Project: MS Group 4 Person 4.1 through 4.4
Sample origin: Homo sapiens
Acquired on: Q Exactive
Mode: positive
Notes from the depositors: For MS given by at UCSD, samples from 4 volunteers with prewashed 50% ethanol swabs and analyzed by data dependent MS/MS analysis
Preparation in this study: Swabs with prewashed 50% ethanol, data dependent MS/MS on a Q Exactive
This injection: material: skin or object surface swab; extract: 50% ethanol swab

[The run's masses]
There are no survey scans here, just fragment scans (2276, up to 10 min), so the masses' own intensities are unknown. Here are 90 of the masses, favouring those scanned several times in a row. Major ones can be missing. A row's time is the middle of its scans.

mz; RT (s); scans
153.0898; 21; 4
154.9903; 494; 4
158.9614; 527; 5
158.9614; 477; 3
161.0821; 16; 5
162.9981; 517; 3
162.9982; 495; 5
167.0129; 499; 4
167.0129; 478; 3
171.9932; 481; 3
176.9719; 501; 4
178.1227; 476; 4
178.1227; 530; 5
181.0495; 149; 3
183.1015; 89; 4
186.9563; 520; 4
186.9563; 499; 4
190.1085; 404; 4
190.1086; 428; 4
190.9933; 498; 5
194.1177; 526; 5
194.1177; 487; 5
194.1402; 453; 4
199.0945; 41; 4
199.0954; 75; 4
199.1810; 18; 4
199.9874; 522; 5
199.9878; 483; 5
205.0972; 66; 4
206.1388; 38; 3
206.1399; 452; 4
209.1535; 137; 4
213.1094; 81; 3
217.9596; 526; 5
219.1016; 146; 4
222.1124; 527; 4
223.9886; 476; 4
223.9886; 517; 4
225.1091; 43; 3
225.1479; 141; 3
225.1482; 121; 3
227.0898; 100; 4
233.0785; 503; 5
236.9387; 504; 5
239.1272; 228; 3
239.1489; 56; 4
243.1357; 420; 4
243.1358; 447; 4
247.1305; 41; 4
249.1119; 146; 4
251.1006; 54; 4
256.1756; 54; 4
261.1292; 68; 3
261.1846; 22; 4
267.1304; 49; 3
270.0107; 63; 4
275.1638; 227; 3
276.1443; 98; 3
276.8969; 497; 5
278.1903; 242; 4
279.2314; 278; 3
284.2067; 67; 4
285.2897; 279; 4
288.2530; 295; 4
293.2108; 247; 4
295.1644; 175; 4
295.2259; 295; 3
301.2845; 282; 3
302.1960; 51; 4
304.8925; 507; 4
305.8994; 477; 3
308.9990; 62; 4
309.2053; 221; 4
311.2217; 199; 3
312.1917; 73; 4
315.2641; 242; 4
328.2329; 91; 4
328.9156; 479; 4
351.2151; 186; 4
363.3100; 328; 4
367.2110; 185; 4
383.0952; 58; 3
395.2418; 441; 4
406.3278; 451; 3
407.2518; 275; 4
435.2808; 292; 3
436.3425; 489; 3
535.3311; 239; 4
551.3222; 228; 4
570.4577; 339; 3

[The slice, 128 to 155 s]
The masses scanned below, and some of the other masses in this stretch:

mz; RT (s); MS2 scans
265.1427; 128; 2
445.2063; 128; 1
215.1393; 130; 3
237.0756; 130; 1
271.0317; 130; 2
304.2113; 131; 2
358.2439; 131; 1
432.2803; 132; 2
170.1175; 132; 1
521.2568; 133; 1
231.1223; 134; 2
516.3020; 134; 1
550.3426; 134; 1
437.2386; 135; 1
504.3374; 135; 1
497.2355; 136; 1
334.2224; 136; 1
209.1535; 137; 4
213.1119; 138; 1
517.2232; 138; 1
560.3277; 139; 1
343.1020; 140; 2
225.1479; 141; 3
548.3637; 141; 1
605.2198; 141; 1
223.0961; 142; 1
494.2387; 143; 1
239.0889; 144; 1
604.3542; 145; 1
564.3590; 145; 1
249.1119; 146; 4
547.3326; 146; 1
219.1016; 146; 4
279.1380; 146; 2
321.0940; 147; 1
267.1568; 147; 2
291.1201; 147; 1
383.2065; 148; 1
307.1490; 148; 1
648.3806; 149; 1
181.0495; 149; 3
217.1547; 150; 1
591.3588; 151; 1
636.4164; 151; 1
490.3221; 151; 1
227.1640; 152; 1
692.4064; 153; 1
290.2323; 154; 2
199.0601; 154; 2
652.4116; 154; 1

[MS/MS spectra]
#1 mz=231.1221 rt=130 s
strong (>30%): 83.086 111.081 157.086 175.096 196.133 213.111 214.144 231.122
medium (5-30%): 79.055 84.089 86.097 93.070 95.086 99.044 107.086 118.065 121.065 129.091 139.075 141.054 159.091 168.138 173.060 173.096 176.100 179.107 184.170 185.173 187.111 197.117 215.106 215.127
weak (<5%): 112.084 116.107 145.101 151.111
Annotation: Losses from the precursor: H2O to 213.111. Low-mass fragments fit 159.091 C10H11N2+, 129.091 C7H13O2+, 118.065 C8H8N+, 111.081 C7H11O+, 107.086 C8H11+, 99.044 C5H7O2+, 95.086 C7H11+, 93.070 C7H9+, 86.097 C5H12N+, 83.086 C6H11+, 79.055 C6H7+. Often a marker: 159.091 (tryptophan immonium); isomers are possible.

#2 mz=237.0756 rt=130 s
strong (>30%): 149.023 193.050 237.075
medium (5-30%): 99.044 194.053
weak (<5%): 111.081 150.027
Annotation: Ion C12H13O5+, likely [M+H]+ of C12H12O5; structure open. Estimated probability 0.84.
Possible structures (probability):
- O=C1OCCOCCOC(=O)c2cccc1c2 as [M+H]+, p=0.13
- O=C1OCCOCCOC(=O)c2ccc1cc2 as [M+H]+, p=0.12
- O=C1OCCOCCOC(=O)c2ccccc21 as [M+H]+, p=0.08
- Bis(2-Hydroxyethyl) terephthalate, O=C(OCCO)c1ccc(C(=O)OCCO)cc1 as [M+H-H2O]+, p=0.06
- other, p=0.61
Annotated peaks:
- m/z 237.075 C12H13O5+ precursor
- m/z 193.050 C10H9O4+ loss of C2H4O
- m/z 149.023 C8H5O3+ loss of C4H8O2
- m/z 99.044 C5H7O2+

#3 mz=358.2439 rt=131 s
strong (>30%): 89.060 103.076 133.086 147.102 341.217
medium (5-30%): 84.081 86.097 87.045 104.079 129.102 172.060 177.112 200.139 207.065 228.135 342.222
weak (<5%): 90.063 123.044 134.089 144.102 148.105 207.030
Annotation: Ion formula C15H36NO8+; adduct and structure open. Estimated probability 0.99. Class: Organooxygen compounds.
Annotated peaks:
- m/z 341.217 C15H33O8+ loss of NH3
- m/z 177.112 C8H17O4+
- m/z 172.060 C7H10NO4+
- m/z 147.102 C7H15O3+
- m/z 133.086 C6H13O3+
- m/z 123.044 C7H7O2+
- m/z 103.076 C5H11O2+
- m/z 89.060 C4H9O2+
- m/z 87.045 C4H7O2+

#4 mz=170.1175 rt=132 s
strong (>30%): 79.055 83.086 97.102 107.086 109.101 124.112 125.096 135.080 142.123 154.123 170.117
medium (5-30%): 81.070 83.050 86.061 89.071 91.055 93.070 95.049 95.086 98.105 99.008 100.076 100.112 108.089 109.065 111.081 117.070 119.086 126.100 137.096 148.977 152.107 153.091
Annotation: Ion formula C9H16NO2+; adduct and structure open. Estimated probability 1.00.
Possible structures for C9H17NO3 [M+H-H2O]+ (probability):
- 9-amino-9-oxononanoic acid, NC(=O)CCCCCCCC(=O)O, p=0.10
- other, p=0.90
Annotated peaks:
- m/z 170.117 C9H16NO2+ precursor
- m/z 153.091 C9H13O2+ loss of NH3
- m/z 152.107 C9H14NO+ loss of H2O
- m/z 142.123 C8H16NO+ loss of CO
- m/z 135.080 C9H11O+ loss of H2O + NH3
- m/z 125.096 C8H13O+ loss of CH3NO
- m/z 124.112 C8H14N+ loss of CH2O2
- m/z 117.070 C9H9+ loss of 2 H2O + NH3
- m/z 111.081 C7H11O+ loss of C2H5NO
- m/z 109.101 C8H13+ loss of CH3NO2
- m/z 109.065 C7H9O+ loss of C2H7NO
- m/z 107.086 C8H11+ loss of CH5NO2
- m/z 100.112 C6H14N+ loss of C3H2O2
- m/z 100.076 C5H10NO+ loss of C4H6O
- m/z 97.102 C7H13+ loss of C2H3NO2
- m/z 95.086 C7H11+ loss of C2H5NO2
- m/z 95.049 C6H7O+ loss of C3H9NO
- m/z 93.070 C7H9+ loss of C2H7NO2
- m/z 91.055 C7H7+
- m/z 86.061 C4H8NO+ loss of C5H8O
- m/z 83.086 C6H11+ loss of C3H5NO2
- m/z 83.050 C5H7O+ loss of C4H9NO
- m/z 81.070 C6H9+ loss of C3H7NO2
- m/z 79.055 C6H7+ loss of C3H9NO2

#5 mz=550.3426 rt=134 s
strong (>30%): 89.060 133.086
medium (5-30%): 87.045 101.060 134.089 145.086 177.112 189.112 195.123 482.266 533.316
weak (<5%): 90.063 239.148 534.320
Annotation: [M+NH4]+ of C23H48O13; a weak lead is OCCOCCOCCOCC(COCCOCCO)(COCCOCCO)COCCOCCO or something close to it. Estimated probability 0.51.
Annotated peaks:
- m/z 533.316 C23H49O13+ loss of NH3
- m/z 239.148 C10H23O6+
- m/z 195.123 C8H19O5+
- m/z 189.112 C9H17O4+
- m/z 177.112 C8H17O4+
- m/z 145.086 C7H13O3+
- m/z 133.086 C6H13O3+
- m/z 101.060 C5H9O2+
- m/z 89.060 C4H9O2+
- m/z 87.045 C4H7O2+

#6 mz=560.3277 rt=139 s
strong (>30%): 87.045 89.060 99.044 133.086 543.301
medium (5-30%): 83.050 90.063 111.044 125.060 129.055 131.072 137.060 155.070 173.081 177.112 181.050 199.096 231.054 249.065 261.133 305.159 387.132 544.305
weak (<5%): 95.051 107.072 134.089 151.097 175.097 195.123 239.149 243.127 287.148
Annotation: Ion C24H50NO13+, likely [M+NH4]+ of C24H46O13; structure open. Estimated probability 0.96.
Annotated peaks:
- m/z 543.301 C24H47O13+ loss of NH3
- m/z 305.159 C14H25O7+
- m/z 287.148 C14H23O6+
- m/z 261.133 C12H21O6+
- m/z 239.149 C10H23O6+
- m/z 231.054 C12H9NO4+•
- m/z 199.096 C10H15O4+
- m/z 195.123 C8H19O5+
- m/z 181.050 C9H9O4+
- m/z 177.112 C8H17O4+
- m/z 175.097 C8H15O4+
- m/z 173.081 C8H13O4+
- m/z 155.070 C8H11O3+
- m/z 151.097 C6H15O4+
- m/z 137.060 C8H9O2+
- m/z 133.086 C6H13O3+
- m/z 129.055 C6H9O3+
- m/z 125.060 C7H9O2+
- m/z 111.044 C6H7O2+
- m/z 99.044 C5H7O2+
- m/z 89.060 C4H9O2+
- m/z 87.045 C4H7O2+
- m/z 83.050 C5H7O+

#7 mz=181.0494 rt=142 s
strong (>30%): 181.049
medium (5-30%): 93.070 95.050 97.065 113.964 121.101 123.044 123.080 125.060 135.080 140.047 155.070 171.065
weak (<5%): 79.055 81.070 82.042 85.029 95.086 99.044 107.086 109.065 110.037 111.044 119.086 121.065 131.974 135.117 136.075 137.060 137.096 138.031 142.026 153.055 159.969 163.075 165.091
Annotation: Ion formula C9H9O4+; adduct and structure open. Possibly formed in the source. Estimated probability 1.00.
Annotated peaks:
- m/z 181.049 C9H9O4+ precursor
- m/z 153.055 C8H9O3+ loss of CO
- m/z 140.047 C7H8O3+•
- m/z 137.060 C8H9O2+ loss of CO2
- m/z 125.060 C7H9O2+ loss of C2O2
- m/z 123.044 C7H7O2+ loss of C2H2O2
- m/z 111.044 C6H7O2+ loss of C3H2O2
- m/z 110.037 C6H6O2+•
- m/z 109.065 C7H9O+ loss of C2O3
- m/z 99.044 C5H7O2+ loss of C4H2O2
- m/z 97.065 C6H9O+ loss of C3O3
- m/z 95.050 C6H7O+ loss of C3H2O3
- m/z 93.070 C7H9+ loss of C2O4
- m/z 85.029 C4H5O2+ loss of C5H4O2
- m/z 81.070 C6H9+ loss of C3O4
- m/z 79.055 C6H7+

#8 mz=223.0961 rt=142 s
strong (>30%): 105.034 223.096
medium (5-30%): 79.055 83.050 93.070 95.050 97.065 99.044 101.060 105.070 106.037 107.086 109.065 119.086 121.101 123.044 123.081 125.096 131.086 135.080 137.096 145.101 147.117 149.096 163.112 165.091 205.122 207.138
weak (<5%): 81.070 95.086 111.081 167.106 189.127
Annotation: Ion C12H15O4+, likely [M+H]+ of C12H14O4; structure open. Estimated probability 0.85. Class: Benzene and substituted derivatives.
Annotated peaks:
- m/z 223.096 C12H15O4+ precursor
- m/z 167.106 C10H15O2+ loss of C2O2
- m/z 165.091 C10H13O2+ loss of C2H2O2
- m/z 149.096 C10H13O+ loss of C2H2O3
- m/z 145.101 C11H13+ loss of CH2O4
- m/z 137.096 C9H13O+ loss of C3H2O3
- m/z 135.080 C9H11O+ loss of C3H4O3
- m/z 131.086 C10H11+ loss of C2H4O4
- m/z 125.096 C8H13O+ loss of C4H2O3
- m/z 123.081 C8H11O+
- m/z 123.044 C7H7O2+
- m/z 121.101 C9H13+
- m/z 119.086 C9H11+
- m/z 111.081 C7H11O+
- m/z 109.065 C7H9O+
- m/z 107.086 C8H11+
- m/z 105.070 C8H9+
- m/z 105.034 C7H5O+
- m/z 101.060 C5H9O2+
- m/z 99.044 C5H7O2+
- m/z 97.065 C6H9O+
- m/z 95.086 C7H11+
- m/z 95.050 C6H7O+
- m/z 93.070 C7H9+
- m/z 83.050 C5H7O+
- m/z 81.070 C6H9+
- m/z 79.055 C6H7+

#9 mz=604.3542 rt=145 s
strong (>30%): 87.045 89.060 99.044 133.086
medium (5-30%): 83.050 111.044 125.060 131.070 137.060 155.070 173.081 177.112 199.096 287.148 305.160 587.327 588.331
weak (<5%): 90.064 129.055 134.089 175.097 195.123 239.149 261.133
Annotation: Ion C26H54NO14+, likely [M+NH4]+ of C26H50O14; structure open. Estimated probability 0.97.
Annotated peaks:
- m/z 587.327 C26H51O14+ loss of NH3
- m/z 305.160 C14H25O7+
- m/z 287.148 C14H23O6+
- m/z 261.133 C12H21O6+
- m/z 239.149 C10H23O6+
- m/z 199.096 C10H15O4+
- m/z 195.123 C8H19O5+
- m/z 177.112 C8H17O4+
- m/z 175.097 C8H15O4+
- m/z 173.081 C8H13O4+
- m/z 155.070 C8H11O3+
- m/z 137.060 C8H9O2+
- m/z 133.086 C6H13O3+
- m/z 131.070 C6H11O3+
- m/z 129.055 C6H9O3+
- m/z 125.060 C7H9O2+
- m/z 111.044 C6H7O2+
- m/z 99.044 C5H7O2+
- m/z 89.060 C4H9O2+
- m/z 87.045 C4H7O2+
- m/z 83.050 C5H7O+

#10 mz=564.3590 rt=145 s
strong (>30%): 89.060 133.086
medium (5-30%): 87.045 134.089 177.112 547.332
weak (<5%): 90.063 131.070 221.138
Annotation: Putatively dodecaethylene glycol (C24H50O13, [M+NH4]+): OCCOCCOCCOCCOCCOCCOCCOCCOCCOCCOCCOCCO. Compound class: Organic oxygen compounds > Organooxygen compounds.
Annotated peaks:
- m/z 547.332 C24H51O13+ loss of NH3
- m/z 221.138 C10H21O5+
- m/z 177.112 C8H17O4+
- m/z 133.086 C6H13O3+
- m/z 131.070 C6H11O3+
- m/z 89.060 C4H9O2+
- m/z 87.045 C4H7O2+

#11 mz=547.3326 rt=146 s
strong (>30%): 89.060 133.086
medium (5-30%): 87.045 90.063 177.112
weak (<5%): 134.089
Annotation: Elutes with scan 10, and the two masses fit one molecule, C24H50O13, as [M+NH4]+ there and [M+H]+ here. That would make the ion C24H51O13+.
Annotated peaks:
- m/z 177.112 C8H17O4+
- m/z 133.086 C6H13O3+
- m/z 89.060 C4H9O2+
- m/z 87.045 C4H7O2+

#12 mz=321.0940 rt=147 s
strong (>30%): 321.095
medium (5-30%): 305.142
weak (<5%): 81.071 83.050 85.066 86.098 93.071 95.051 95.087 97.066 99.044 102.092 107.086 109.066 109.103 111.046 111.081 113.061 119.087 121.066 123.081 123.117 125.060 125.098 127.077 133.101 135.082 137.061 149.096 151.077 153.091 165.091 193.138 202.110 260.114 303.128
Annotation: Low-mass fragments fit 133.101 C10H13+, 125.060 C7H9O2+, 123.117 C9H15+, 123.081 C8H11O+, 111.081 C7H11O+, 107.086 C8H11+, 102.092 C5H12NO+, 99.044 C5H7O2+, 97.066 C6H9O+, 83.050 C5H7O+, 81.071 C6H9+.

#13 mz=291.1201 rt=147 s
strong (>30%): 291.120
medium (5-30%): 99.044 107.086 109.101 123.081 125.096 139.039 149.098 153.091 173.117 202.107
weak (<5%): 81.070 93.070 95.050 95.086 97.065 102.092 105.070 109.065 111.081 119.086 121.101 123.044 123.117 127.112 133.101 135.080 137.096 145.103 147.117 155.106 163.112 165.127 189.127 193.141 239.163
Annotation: Ion C14H20NaO5+, likely [M+Na]+ of C14H20O5; structure open. Estimated probability 0.76.
Annotated peaks:
- m/z 291.120 C14H20NaO5+ precursor
- m/z 189.127 C13H17O+
- m/z 173.117 C9H17O3+
- m/z 165.127 C11H17O+
- m/z 163.112 C11H15O+
- m/z 155.106 C9H15O2+
- m/z 153.091 C9H13O2+
- m/z 147.117 C11H15+
- m/z 139.039 C7H7O3+
- m/z 137.096 C9H13O+
- m/z 135.080 C9H11O+
- m/z 133.101 C10H13+
- m/z 127.112 C8H15O+
- m/z 125.096 C8H13O+
- m/z 123.117 C9H15+
- m/z 123.081 C8H11O+
- m/z 123.044 C7H7O2+
- m/z 121.101 C9H13+
- m/z 119.086 C9H11+
- m/z 111.081 C7H11O+
- m/z 109.101 C8H13+
- m/z 109.065 C7H9O+
- m/z 107.086 C8H11+
- m/z 105.070 C8H9+
- m/z 99.044 C5H7O2+
- m/z 97.065 C6H9O+
- m/z 95.086 C7H11+
- m/z 95.050 C6H7O+
- m/z 93.070 C7H9+
- m/z 81.070 C6H9+

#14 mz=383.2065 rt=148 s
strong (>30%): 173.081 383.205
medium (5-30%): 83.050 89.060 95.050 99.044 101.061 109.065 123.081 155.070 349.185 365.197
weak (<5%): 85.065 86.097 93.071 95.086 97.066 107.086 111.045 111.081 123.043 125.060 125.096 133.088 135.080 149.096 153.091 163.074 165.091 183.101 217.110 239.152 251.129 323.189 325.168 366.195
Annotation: Ion C20H31O7+; neutral C20H30O7, RDBE 6; structure open.
Annotated peaks:
- m/z 383.205 C20H31O7+ precursor
- m/z 365.197 C20H29O6+ loss of H2O
- m/z 183.101 C10H15O3+
- m/z 173.081 C8H13O4+
- m/z 165.091 C10H13O2+
- m/z 155.070 C8H11O3+
- m/z 153.091 C9H13O2+
- m/z 149.096 C10H13O+
- m/z 135.080 C9H11O+
- m/z 125.096 C8H13O+
- m/z 125.060 C7H9O2+
- m/z 123.081 C8H11O+
- m/z 123.043 C7H7O2+
- m/z 111.081 C7H11O+
- m/z 109.065 C7H9O+
- m/z 107.086 C8H11+
- m/z 99.044 C5H7O2+
- m/z 95.086 C7H11+
- m/z 95.050 C6H7O+
- m/z 89.060 C4H9O2+
- m/z 85.065 C5H9O+
- m/z 83.050 C5H7O+

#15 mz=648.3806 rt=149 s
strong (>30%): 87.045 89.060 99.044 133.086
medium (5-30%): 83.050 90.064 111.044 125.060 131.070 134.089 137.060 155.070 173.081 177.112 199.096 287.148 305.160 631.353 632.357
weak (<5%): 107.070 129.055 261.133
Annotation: Ion C28H58NO15+, likely [M+NH4]+ of C28H54O15; structure open. Estimated probability 0.97.
Possible structures for C28H54O15 [M+NH4]+ (probability):
- OCCOCCOCCOCCOCCOCCOC1COC2C(OCCOCCOCCOCCOCCO)COC12 (in silico), p=0.14
- other, p=0.86
Annotated peaks:
- m/z 631.353 C28H55O15+ loss of NH3
- m/z 305.160 C14H25O7+
- m/z 287.148 C14H23O6+
- m/z 261.133 C12H21O6+
- m/z 199.096 C10H15O4+
- m/z 177.112 C8H17O4+
- m/z 173.081 C8H13O4+
- m/z 155.070 C8H11O3+
- m/z 137.060 C8H9O2+
- m/z 133.086 C6H13O3+
- m/z 131.070 C6H11O3+
- m/z 129.055 C6H9O3+
- m/z 125.060 C7H9O2+
- m/z 111.044 C6H7O2+
- m/z 107.070 C4H11O3+
- m/z 99.044 C5H7O2+
- m/z 89.060 C4H9O2+
- m/z 87.045 C4H7O2+
- m/z 83.050 C5H7O+

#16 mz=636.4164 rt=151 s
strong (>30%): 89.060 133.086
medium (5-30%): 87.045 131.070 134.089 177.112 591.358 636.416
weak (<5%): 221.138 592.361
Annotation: Ion C28H62NO14+, likely [M+NH4]+ of C28H58O14; structure open. Estimated probability 0.93. Class: Organooxygen compounds.
Possible structures for C28H58O14 [M+NH4]+ (probability):
- CCOCCOCCOCCOCCOCCOCCOCCOCCOCCOCCOCCOCCOCCO, p=0.19
- OCCOCCOCCOCCOCCOCCOCCCCOCCOCCOCCOCCOCCOCCO (in silico), p=0.13
- other, p=0.68
Annotated peaks:
- m/z 636.416 C28H62NO14+ precursor
- m/z 591.358 C26H55O14+ loss of C2H7N
- m/z 221.138 C10H21O5+
- m/z 177.112 C8H17O4+
- m/z 133.086 C6H13O3+
- m/z 131.070 C6H11O3+
- m/z 89.060 C4H9O2+
- m/z 87.045 C4H7O2+

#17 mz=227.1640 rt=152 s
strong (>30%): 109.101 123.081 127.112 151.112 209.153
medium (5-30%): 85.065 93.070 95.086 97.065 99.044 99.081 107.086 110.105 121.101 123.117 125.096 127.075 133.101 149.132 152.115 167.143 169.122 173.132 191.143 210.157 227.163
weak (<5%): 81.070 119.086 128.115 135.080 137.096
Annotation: Ion formula C13H23O3+; adduct and structure open. Estimated probability 1.00.
Annotated peaks:
- m/z 227.163 C13H23O3+ precursor
- m/z 209.153 C13H21O2+ loss of H2O
- m/z 191.143 C13H19O+ loss of 2 H2O
- m/z 173.132 C13H17+ loss of 3 H2O
- m/z 169.122 C10H17O2+ loss of C3H6O
- m/z 167.143 C11H19O+ loss of C2H4O2
- m/z 151.112 C10H15O+ loss of C3H8O2
- m/z 149.132 C11H17+ loss of C2H6O3
- m/z 137.096 C9H13O+ loss of C4H10O2
- m/z 133.101 C10H13+
- m/z 127.112 C8H15O+
- m/z 127.075 C7H11O2+
- m/z 125.096 C8H13O+
- m/z 123.117 C9H15+
- m/z 123.081 C8H11O+
- m/z 121.101 C9H13+
- m/z 119.086 C9H11+
- m/z 109.101 C8H13+
- m/z 107.086 C8H11+
- m/z 99.081 C6H11O+
- m/z 99.044 C5H7O2+
- m/z 97.065 C6H9O+
- m/z 95.086 C7H11+
- m/z 93.070 C7H9+
- m/z 85.065 C5H9O+
- m/z 81.070 C6H9+

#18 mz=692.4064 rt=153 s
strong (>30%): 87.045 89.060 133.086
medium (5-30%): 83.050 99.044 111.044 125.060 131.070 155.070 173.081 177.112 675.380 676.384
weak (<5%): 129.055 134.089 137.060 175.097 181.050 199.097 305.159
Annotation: Ion C30H62NO16+, likely [M+NH4]+ of C30H58O16; structure open. Estimated probability 0.98.
Annotated peaks:
- m/z 675.380 C30H59O16+ loss of NH3
- m/z 305.159 C14H25O7+
- m/z 199.097 C10H15O4+
- m/z 181.050 C9H9O4+
- m/z 177.112 C8H17O4+
- m/z 175.097 C8H15O4+
- m/z 173.081 C8H13O4+
- m/z 155.070 C8H11O3+
- m/z 137.060 C8H9O2+
- m/z 133.086 C6H13O3+
- m/z 131.070 C6H11O3+
- m/z 129.055 C6H9O3+
- m/z 125.060 C7H9O2+
- m/z 111.044 C6H7O2+
- m/z 99.044 C5H7O2+
- m/z 89.060 C4H9O2+
- m/z 87.045 C4H7O2+
- m/z 83.050 C5H7O+

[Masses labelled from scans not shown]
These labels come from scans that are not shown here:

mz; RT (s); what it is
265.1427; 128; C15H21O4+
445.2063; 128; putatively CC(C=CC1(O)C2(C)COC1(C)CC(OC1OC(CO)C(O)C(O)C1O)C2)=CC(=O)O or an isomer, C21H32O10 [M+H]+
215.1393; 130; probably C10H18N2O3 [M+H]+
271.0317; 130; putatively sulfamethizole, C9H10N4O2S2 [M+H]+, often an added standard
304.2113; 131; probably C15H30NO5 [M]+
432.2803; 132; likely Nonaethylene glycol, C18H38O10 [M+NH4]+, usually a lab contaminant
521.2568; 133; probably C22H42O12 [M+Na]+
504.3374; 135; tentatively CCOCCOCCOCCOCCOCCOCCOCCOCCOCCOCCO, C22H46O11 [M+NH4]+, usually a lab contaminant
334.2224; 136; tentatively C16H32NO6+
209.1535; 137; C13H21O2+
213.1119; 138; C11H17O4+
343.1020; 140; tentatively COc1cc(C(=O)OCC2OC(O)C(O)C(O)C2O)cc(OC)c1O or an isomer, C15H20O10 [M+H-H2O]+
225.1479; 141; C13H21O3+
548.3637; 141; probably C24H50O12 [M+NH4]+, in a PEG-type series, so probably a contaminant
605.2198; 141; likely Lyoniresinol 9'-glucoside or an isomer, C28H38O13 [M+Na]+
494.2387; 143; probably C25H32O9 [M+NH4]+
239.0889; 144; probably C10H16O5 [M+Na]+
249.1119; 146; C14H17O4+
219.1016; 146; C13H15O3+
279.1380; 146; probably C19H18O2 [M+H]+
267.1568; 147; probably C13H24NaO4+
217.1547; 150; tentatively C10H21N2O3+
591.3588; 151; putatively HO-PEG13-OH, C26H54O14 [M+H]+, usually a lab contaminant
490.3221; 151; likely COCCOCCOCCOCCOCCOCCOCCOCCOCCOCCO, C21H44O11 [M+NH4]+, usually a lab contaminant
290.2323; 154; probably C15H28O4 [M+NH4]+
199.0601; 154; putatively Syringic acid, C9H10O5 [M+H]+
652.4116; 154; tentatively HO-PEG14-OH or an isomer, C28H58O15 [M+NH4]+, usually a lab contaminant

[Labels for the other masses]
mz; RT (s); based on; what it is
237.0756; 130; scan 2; probably C12H12O5 [M+H]+
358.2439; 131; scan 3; C15H36NO8+
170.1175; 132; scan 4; C9H16NO2+
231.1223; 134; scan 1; unknown
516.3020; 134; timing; probably [M+NH4]+ of the molecule that gives 521.2568 (C22H42O12)
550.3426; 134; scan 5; tentatively OCCOCCOCCOCC(COCCOCCO)(COCCOCCO)COCCOCCO or an isomer, C23H48O13 [M+NH4]+, usually a lab contaminant
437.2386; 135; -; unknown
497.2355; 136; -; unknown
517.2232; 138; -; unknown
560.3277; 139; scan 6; probably C24H46O13 [M+NH4]+, in a PEG-type series, so probably a contaminant
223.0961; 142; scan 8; probably C12H14O4 [M+H]+
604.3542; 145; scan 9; probably C26H50O14 [M+NH4]+, in a PEG-type series, so probably a contaminant
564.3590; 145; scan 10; putatively dodecaethylene glycol, C24H50O13 [M+NH4]+, usually a lab contaminant
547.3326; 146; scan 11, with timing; probably [M+H]+ of the molecule that gives 564.3590 (putatively dodecaethylene glycol), usually a lab contaminant
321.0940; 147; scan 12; unknown
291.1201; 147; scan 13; probably C14H20O5 [M+Na]+
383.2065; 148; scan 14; C20H31O7+
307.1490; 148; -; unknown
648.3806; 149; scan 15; probably C28H54O15 [M+NH4]+, in a PEG-type series, so probably a contaminant
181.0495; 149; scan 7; C9H9O4+
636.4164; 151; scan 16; probably C28H58O14 [M+NH4]+, in a PEG-type series, so probably a contaminant
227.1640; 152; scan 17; C13H23O3+
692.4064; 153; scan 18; probably C30H58O16 [M+NH4]+, in a PEG-type series, so probably a contaminant

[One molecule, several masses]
- At 133 s, 2 masses probably come from one molecule, C22H42O12: 521.2568 [M+Na]+ and 516.3020 [M+NH4]+.
- At 145 s, 2 masses probably come from one molecule, putatively dodecaethylene glycol (C24H50O13), usually a lab contaminant: 564.3590 [M+NH4]+ and 547.3326 [M+H]+.